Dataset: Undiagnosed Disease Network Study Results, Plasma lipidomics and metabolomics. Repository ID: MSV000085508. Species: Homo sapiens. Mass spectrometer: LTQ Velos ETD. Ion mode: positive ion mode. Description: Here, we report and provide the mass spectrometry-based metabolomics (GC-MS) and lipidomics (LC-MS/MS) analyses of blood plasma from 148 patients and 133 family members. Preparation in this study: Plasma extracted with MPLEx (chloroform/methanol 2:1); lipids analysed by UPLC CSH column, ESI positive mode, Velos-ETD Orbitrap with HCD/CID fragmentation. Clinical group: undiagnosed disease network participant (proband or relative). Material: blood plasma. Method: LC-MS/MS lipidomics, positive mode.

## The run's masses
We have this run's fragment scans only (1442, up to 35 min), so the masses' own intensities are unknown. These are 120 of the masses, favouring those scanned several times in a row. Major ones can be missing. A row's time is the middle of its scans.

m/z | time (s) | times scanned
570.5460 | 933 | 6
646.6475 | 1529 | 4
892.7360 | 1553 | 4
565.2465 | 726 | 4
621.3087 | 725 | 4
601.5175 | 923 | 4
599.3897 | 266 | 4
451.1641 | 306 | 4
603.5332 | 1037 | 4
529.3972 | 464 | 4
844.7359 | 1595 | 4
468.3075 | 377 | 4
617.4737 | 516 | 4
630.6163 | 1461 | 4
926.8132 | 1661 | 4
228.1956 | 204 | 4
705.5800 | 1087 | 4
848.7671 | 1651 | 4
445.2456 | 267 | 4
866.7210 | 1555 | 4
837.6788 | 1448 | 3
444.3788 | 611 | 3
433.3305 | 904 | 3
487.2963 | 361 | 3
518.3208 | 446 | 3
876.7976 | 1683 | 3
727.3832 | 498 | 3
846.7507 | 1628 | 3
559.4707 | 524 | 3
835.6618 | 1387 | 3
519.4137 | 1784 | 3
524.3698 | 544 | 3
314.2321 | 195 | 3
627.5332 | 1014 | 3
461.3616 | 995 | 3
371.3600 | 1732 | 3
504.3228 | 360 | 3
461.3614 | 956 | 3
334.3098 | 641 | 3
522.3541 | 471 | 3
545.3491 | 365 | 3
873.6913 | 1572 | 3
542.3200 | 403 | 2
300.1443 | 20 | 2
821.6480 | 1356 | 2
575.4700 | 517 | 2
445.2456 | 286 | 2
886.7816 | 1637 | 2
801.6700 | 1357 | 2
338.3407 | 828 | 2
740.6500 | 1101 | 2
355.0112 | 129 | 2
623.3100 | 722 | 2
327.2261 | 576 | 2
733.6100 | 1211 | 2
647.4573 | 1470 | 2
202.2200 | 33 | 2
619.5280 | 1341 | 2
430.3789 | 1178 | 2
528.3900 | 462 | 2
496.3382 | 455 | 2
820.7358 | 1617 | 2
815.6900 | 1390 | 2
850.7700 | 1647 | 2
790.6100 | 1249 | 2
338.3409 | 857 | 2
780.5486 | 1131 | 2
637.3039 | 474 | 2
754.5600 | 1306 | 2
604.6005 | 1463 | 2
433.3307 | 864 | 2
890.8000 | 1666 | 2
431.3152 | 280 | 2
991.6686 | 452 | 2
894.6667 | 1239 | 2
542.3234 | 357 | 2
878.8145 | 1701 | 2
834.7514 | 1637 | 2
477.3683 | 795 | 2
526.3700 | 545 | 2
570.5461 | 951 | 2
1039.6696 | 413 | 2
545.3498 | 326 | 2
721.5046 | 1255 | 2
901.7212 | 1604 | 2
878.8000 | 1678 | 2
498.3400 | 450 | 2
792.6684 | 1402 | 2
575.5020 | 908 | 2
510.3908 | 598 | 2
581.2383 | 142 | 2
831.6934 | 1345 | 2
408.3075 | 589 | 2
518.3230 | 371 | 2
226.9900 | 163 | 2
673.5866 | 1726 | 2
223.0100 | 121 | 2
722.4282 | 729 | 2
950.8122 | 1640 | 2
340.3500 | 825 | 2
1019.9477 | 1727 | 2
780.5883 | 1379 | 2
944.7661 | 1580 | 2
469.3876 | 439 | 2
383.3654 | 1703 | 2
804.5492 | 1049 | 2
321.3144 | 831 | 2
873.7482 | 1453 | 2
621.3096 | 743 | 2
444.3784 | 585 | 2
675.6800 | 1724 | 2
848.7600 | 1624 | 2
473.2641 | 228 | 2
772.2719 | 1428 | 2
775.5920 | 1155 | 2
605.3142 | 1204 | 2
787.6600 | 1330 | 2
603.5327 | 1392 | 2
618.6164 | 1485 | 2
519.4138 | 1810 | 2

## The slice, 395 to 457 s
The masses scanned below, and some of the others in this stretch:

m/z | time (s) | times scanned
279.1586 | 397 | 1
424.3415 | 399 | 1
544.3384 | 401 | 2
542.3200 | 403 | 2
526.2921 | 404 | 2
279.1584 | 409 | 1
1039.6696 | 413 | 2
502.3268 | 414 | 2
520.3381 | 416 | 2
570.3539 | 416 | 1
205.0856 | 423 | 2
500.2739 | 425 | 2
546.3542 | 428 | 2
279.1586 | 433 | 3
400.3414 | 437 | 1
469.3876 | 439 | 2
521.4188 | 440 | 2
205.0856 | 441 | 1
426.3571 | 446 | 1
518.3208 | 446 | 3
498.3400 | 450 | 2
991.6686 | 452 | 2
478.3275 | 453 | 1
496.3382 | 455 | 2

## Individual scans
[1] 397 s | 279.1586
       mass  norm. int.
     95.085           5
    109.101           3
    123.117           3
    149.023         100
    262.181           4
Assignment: [M+H]+ of C16H22O4; a weak lead is Dibutyl phthalate, CCCCOC(=O)c1ccccc1C(=O)OCCCC or something close to it. Class: Benzene and substituted derivatives.
Peaks:
- 95.085 C7H11+
- 149.023 C8H5O3+

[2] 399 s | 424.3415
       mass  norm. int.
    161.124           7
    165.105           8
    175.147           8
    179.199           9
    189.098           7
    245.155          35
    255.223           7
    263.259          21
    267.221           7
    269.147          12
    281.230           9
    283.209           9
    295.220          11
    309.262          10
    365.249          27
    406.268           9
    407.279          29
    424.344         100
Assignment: Best ion formula, uncertain: C25H46NO4+. This scan alone may not settle the call. Some main peaks are unassigned, so the spectrum may be mixed.

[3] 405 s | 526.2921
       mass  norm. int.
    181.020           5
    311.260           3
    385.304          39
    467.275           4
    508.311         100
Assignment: Best ion formula, uncertain: C30H36N7O2+. This scan alone may not settle the call. Some main peaks are unassigned, so the spectrum may be mixed.

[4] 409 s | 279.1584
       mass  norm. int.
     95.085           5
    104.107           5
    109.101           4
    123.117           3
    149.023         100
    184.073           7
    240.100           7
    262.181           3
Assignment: [M+H]+ of C16H22O4; a weak lead is Dibutyl phthalate, CCCCOC(=O)c1ccccc1C(=O)OCCCC or something close to it. Class: Benzene and substituted derivatives.
Peaks:
- 95.085 C7H11+
- 149.023 C8H5O3+

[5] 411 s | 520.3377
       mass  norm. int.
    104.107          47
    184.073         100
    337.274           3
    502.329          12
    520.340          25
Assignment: Level 3: LPC 18:2 | C26H50NO7P | [M+H]+.
Peaks:
- 104.107 C5H14NO+
- 184.073 C5H15NO4P+
- 502.329 C26H49NO6P+
- 520.340 C26H51NO7P+ precursor

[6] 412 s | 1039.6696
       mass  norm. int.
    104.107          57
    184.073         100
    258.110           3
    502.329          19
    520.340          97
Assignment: Comes out with scan 5, and together they fit one molecule, C26H50NO7P, as [M+H]+ there and [2M+H]+ here. That would make the ion C52H101N2O14P2+.
Peaks:
- 104.107 C5H14NO+
- 184.073 C5H15NO4P+

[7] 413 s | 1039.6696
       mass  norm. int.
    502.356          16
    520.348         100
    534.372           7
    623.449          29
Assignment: Appears at about the same time as scan 5, and together they fit one molecule, C26H50NO7P, as [M+H]+ there and [2M+H]+ here. So this ion is probably C52H101N2O14P2+.

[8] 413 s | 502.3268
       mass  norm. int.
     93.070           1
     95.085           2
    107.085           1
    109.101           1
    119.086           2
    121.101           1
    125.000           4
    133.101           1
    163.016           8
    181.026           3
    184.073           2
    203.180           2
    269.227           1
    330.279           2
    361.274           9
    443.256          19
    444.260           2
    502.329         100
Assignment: Probably LPC O-18:4, C26H48NO6P, as [M+H]+.
Peaks:
- 93.070 C7H9+
- 95.085 C7H11+
- 107.085 C8H11+
- 109.101 C8H13+
- 119.086 C9H11+
- 121.101 C9H13+
- 125.000 C2H6O4P+
- 133.101 C10H13+
- 163.016 C5H8O4P+
- 181.026 C5H10O5P+
- 184.073 C5H15NO4P+
- 203.180 C15H23+
- 269.227 C20H29+
- 330.279 C22H36NO+
- 361.274 C23H37O3+
- 443.256 C23H40O6P+
- 502.329 C26H49NO6P+ precursor

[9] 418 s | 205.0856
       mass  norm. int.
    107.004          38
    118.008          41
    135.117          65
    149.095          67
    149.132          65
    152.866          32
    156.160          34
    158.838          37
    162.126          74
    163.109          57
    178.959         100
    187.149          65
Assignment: Composition C12H13O3+; not identified further. This scan alone may not settle the call.

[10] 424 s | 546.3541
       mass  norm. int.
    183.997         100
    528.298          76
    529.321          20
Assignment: Composition C28H53NO7P+; not identified further. This scan alone may not settle the call. Some main peaks are unassigned, so the spectrum may be mixed.

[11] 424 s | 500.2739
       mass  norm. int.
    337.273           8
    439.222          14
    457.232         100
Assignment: Tentatively the lipid LPE 18:2 (C23H44NO7P, [M+Na]+).
Peaks:
- 337.273 C21H37O3+
- 439.222 C21H37NaO6P+
- 457.232 C21H39NaO7P+

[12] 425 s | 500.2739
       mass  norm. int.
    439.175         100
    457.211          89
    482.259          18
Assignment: Composition C23H44NNaO7P+; not identified further. This scan alone may not settle the call. Some main peaks are unassigned, so the spectrum may be mixed.

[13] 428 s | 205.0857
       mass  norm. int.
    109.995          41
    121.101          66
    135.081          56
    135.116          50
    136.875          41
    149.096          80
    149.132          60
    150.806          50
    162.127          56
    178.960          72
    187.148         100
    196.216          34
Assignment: Best ion formula, uncertain: C12H13O3+. This scan alone may not settle the call.

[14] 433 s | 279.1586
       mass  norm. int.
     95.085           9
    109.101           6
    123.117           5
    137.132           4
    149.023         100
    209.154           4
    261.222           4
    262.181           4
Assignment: [M+H]+ of C16H22O4; a weak lead is Dibutyl phthalate, CCCCOC(=O)c1ccccc1C(=O)OCCCC or something close to it.
Peaks:
- 95.085 C7H11+
- 109.101 C8H13+
- 123.117 C9H15+
- 137.132 C10H17+
- 149.023 C8H5O3+
- 209.154 C13H21O2+

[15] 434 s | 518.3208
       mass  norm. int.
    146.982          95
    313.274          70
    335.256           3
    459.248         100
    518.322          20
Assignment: Tentatively the lipid LPC 16:0 (C24H50NO7P, [M+Na]+).
Peaks:
- 146.982 C2H5NaO4P+
- 313.274 C19H37O3+
- 459.248 C21H41NaO7P+
- 518.322 C24H50NNaO7P+ precursor

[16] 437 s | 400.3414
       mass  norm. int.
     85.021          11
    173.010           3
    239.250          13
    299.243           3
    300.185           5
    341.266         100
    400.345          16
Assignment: Composition C23H46NO4+; not identified further.

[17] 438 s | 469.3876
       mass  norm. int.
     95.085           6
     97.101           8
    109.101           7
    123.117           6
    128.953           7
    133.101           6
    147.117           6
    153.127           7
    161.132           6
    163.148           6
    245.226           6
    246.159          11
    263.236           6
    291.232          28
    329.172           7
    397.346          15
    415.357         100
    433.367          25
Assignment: Likely formula C28H52O5 ([M+H]+, ion C28H53O5+).
Peaks:
- 95.085 C7H11+
- 97.101 C7H13+
- 109.101 C8H13+
- 123.117 C9H15+
- 133.101 C10H13+
- 147.117 C11H15+
- 153.127 C10H17O+
- 161.132 C12H17+
- 163.148 C12H19+
- 245.226 C18H29+
- 263.236 C18H31O+
- 397.346 C28H45O+
- 415.357 C28H47O2+
- 433.367 C28H49O3+

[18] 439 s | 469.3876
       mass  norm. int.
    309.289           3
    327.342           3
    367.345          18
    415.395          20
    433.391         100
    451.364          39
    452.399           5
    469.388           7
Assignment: Best ion formula, uncertain: C28H53O5+. This scan alone may not settle the call.

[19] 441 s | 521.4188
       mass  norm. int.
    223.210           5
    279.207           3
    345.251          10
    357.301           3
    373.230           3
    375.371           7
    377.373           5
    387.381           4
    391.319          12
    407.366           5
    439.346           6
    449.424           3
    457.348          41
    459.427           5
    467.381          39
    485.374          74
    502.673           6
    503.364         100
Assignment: Best ion formula, uncertain: C32H57O5+. This scan alone may not settle the call. Some main peaks are unassigned, so the spectrum may be mixed.

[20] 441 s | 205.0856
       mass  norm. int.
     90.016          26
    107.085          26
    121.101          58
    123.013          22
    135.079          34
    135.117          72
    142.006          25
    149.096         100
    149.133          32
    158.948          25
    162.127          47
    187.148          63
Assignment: Best ion formula, uncertain: C12H13O3+.

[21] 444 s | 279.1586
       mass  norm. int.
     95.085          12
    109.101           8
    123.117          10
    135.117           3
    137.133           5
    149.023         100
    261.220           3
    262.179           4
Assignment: Likely formula C16H22O4 ([M+H]+, ion C16H23O4+). Class: Benzene and substituted derivatives.
Peaks:
- 95.085 C7H11+
- 109.101 C8H13+
- 123.117 C9H15+
- 137.133 C10H17+
- 149.023 C8H5O3+

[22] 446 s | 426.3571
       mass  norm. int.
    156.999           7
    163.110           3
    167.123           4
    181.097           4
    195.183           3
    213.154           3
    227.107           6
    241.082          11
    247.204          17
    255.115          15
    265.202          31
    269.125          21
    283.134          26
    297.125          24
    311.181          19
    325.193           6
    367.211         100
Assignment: Best ion formula, uncertain: C25H48NO4+. This scan alone may not settle the call. Some main peaks are unassigned, so the spectrum may be mixed.

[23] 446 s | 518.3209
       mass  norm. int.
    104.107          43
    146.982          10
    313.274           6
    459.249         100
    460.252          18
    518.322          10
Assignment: Probably LPC 16:0, C24H50NO7P, as [M+Na]+.
Peaks:
- 104.107 C5H14NO+
- 146.982 C2H5NaO4P+
- 313.274 C19H37O3+
- 459.249 C21H41NaO7P+
- 518.322 C24H50NNaO7P+ precursor

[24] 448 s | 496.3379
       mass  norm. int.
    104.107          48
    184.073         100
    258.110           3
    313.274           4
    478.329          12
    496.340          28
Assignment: Level 3: LPC 16:0 | C24H50NO7P | [M+H]+.
Peaks:
- 104.107 C5H14NO+
- 184.073 C5H15NO4P+
- 478.329 C24H49NO6P+
- 496.340 C24H51NO7P+ precursor

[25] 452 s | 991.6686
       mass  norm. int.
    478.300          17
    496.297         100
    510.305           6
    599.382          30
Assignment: Comes out with scan 24, and together they fit one molecule, C24H50NO7P, as [M+H]+ there and [2M+H]+ here. That would make the ion C48H101N2O14P2+.
Peaks:
- 599.382 C29H61O8P2+

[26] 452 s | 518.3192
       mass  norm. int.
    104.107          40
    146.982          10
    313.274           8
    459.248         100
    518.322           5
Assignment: Probably LPC 16:0, C24H50NO7P, as [M+Na]+.
Peaks:
- 104.107 C5H14NO+
- 146.982 C2H5NaO4P+
- 313.274 C19H37O3+
- 459.248 C21H41NaO7P+
- 518.322 C24H50NNaO7P+ precursor

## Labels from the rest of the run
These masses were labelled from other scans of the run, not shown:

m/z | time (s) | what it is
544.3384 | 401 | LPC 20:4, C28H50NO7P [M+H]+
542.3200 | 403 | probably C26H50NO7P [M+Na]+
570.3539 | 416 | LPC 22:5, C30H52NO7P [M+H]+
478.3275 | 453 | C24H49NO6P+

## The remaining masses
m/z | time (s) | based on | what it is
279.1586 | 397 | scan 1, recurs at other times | tentatively Dibutyl phthalate or an isomer, C16H22O4 [M+H]+, usually a lab contaminant (perhaps background, or a peak's tail)
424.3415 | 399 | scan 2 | tentatively C25H46NO4+ (the spectrum may be mixed)
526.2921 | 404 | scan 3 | tentatively C30H36N7O2+ (the spectrum may be mixed)
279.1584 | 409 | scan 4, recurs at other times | tentatively Dibutyl phthalate or an isomer, C16H22O4 [M+H]+, usually a lab contaminant (perhaps background, or a peak's tail)
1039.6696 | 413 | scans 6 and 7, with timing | probably [2M+H]+ of the molecule that gives 520.3381 (LPC 18:2)
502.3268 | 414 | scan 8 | likely LPC O-18:4, C26H48NO6P [M+H]+
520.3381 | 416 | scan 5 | LPC 18:2, C26H50NO7P [M+H]+
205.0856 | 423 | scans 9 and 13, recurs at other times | probably C12H13O3+ (perhaps background, or a peak's tail)
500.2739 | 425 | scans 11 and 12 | tentatively LPE 18:2, C23H44NO7P [M+Na]+
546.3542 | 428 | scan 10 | probably C28H53NO7P+ (the spectrum may be mixed)
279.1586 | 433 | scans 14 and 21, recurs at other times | tentatively Dibutyl phthalate or an isomer, C16H22O4 [M+H]+, usually a lab contaminant (perhaps background, or a peak's tail)
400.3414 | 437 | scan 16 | probably C23H46NO4+
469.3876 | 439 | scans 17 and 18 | probably C28H52O5 [M+H]+
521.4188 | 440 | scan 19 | tentatively C32H57O5+ (the spectrum may be mixed)
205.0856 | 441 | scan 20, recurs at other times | tentatively C12H13O3+ (perhaps background, or a peak's tail)
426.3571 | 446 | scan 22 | tentatively C25H48NO4+ (the spectrum may be mixed)
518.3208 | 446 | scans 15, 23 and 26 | likely LPC 16:0, C24H50NO7P [M+Na]+
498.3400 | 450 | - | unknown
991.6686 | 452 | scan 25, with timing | probably [2M+H]+ of the molecule that gives 496.3382 (LPC 16:0)
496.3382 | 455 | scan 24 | LPC 16:0, C24H50NO7P [M+H]+

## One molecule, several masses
- At 416 s, 2 masses probably come from one molecule, LPC 18:2 (C26H50NO7P): 520.3381 [M+H]+ and 1039.6696 [2M+H]+.
- At 455 s, 2 masses probably come from one molecule, LPC 16:0 (C24H50NO7P): 496.3382 [M+H]+ and 991.6686 [2M+H]+.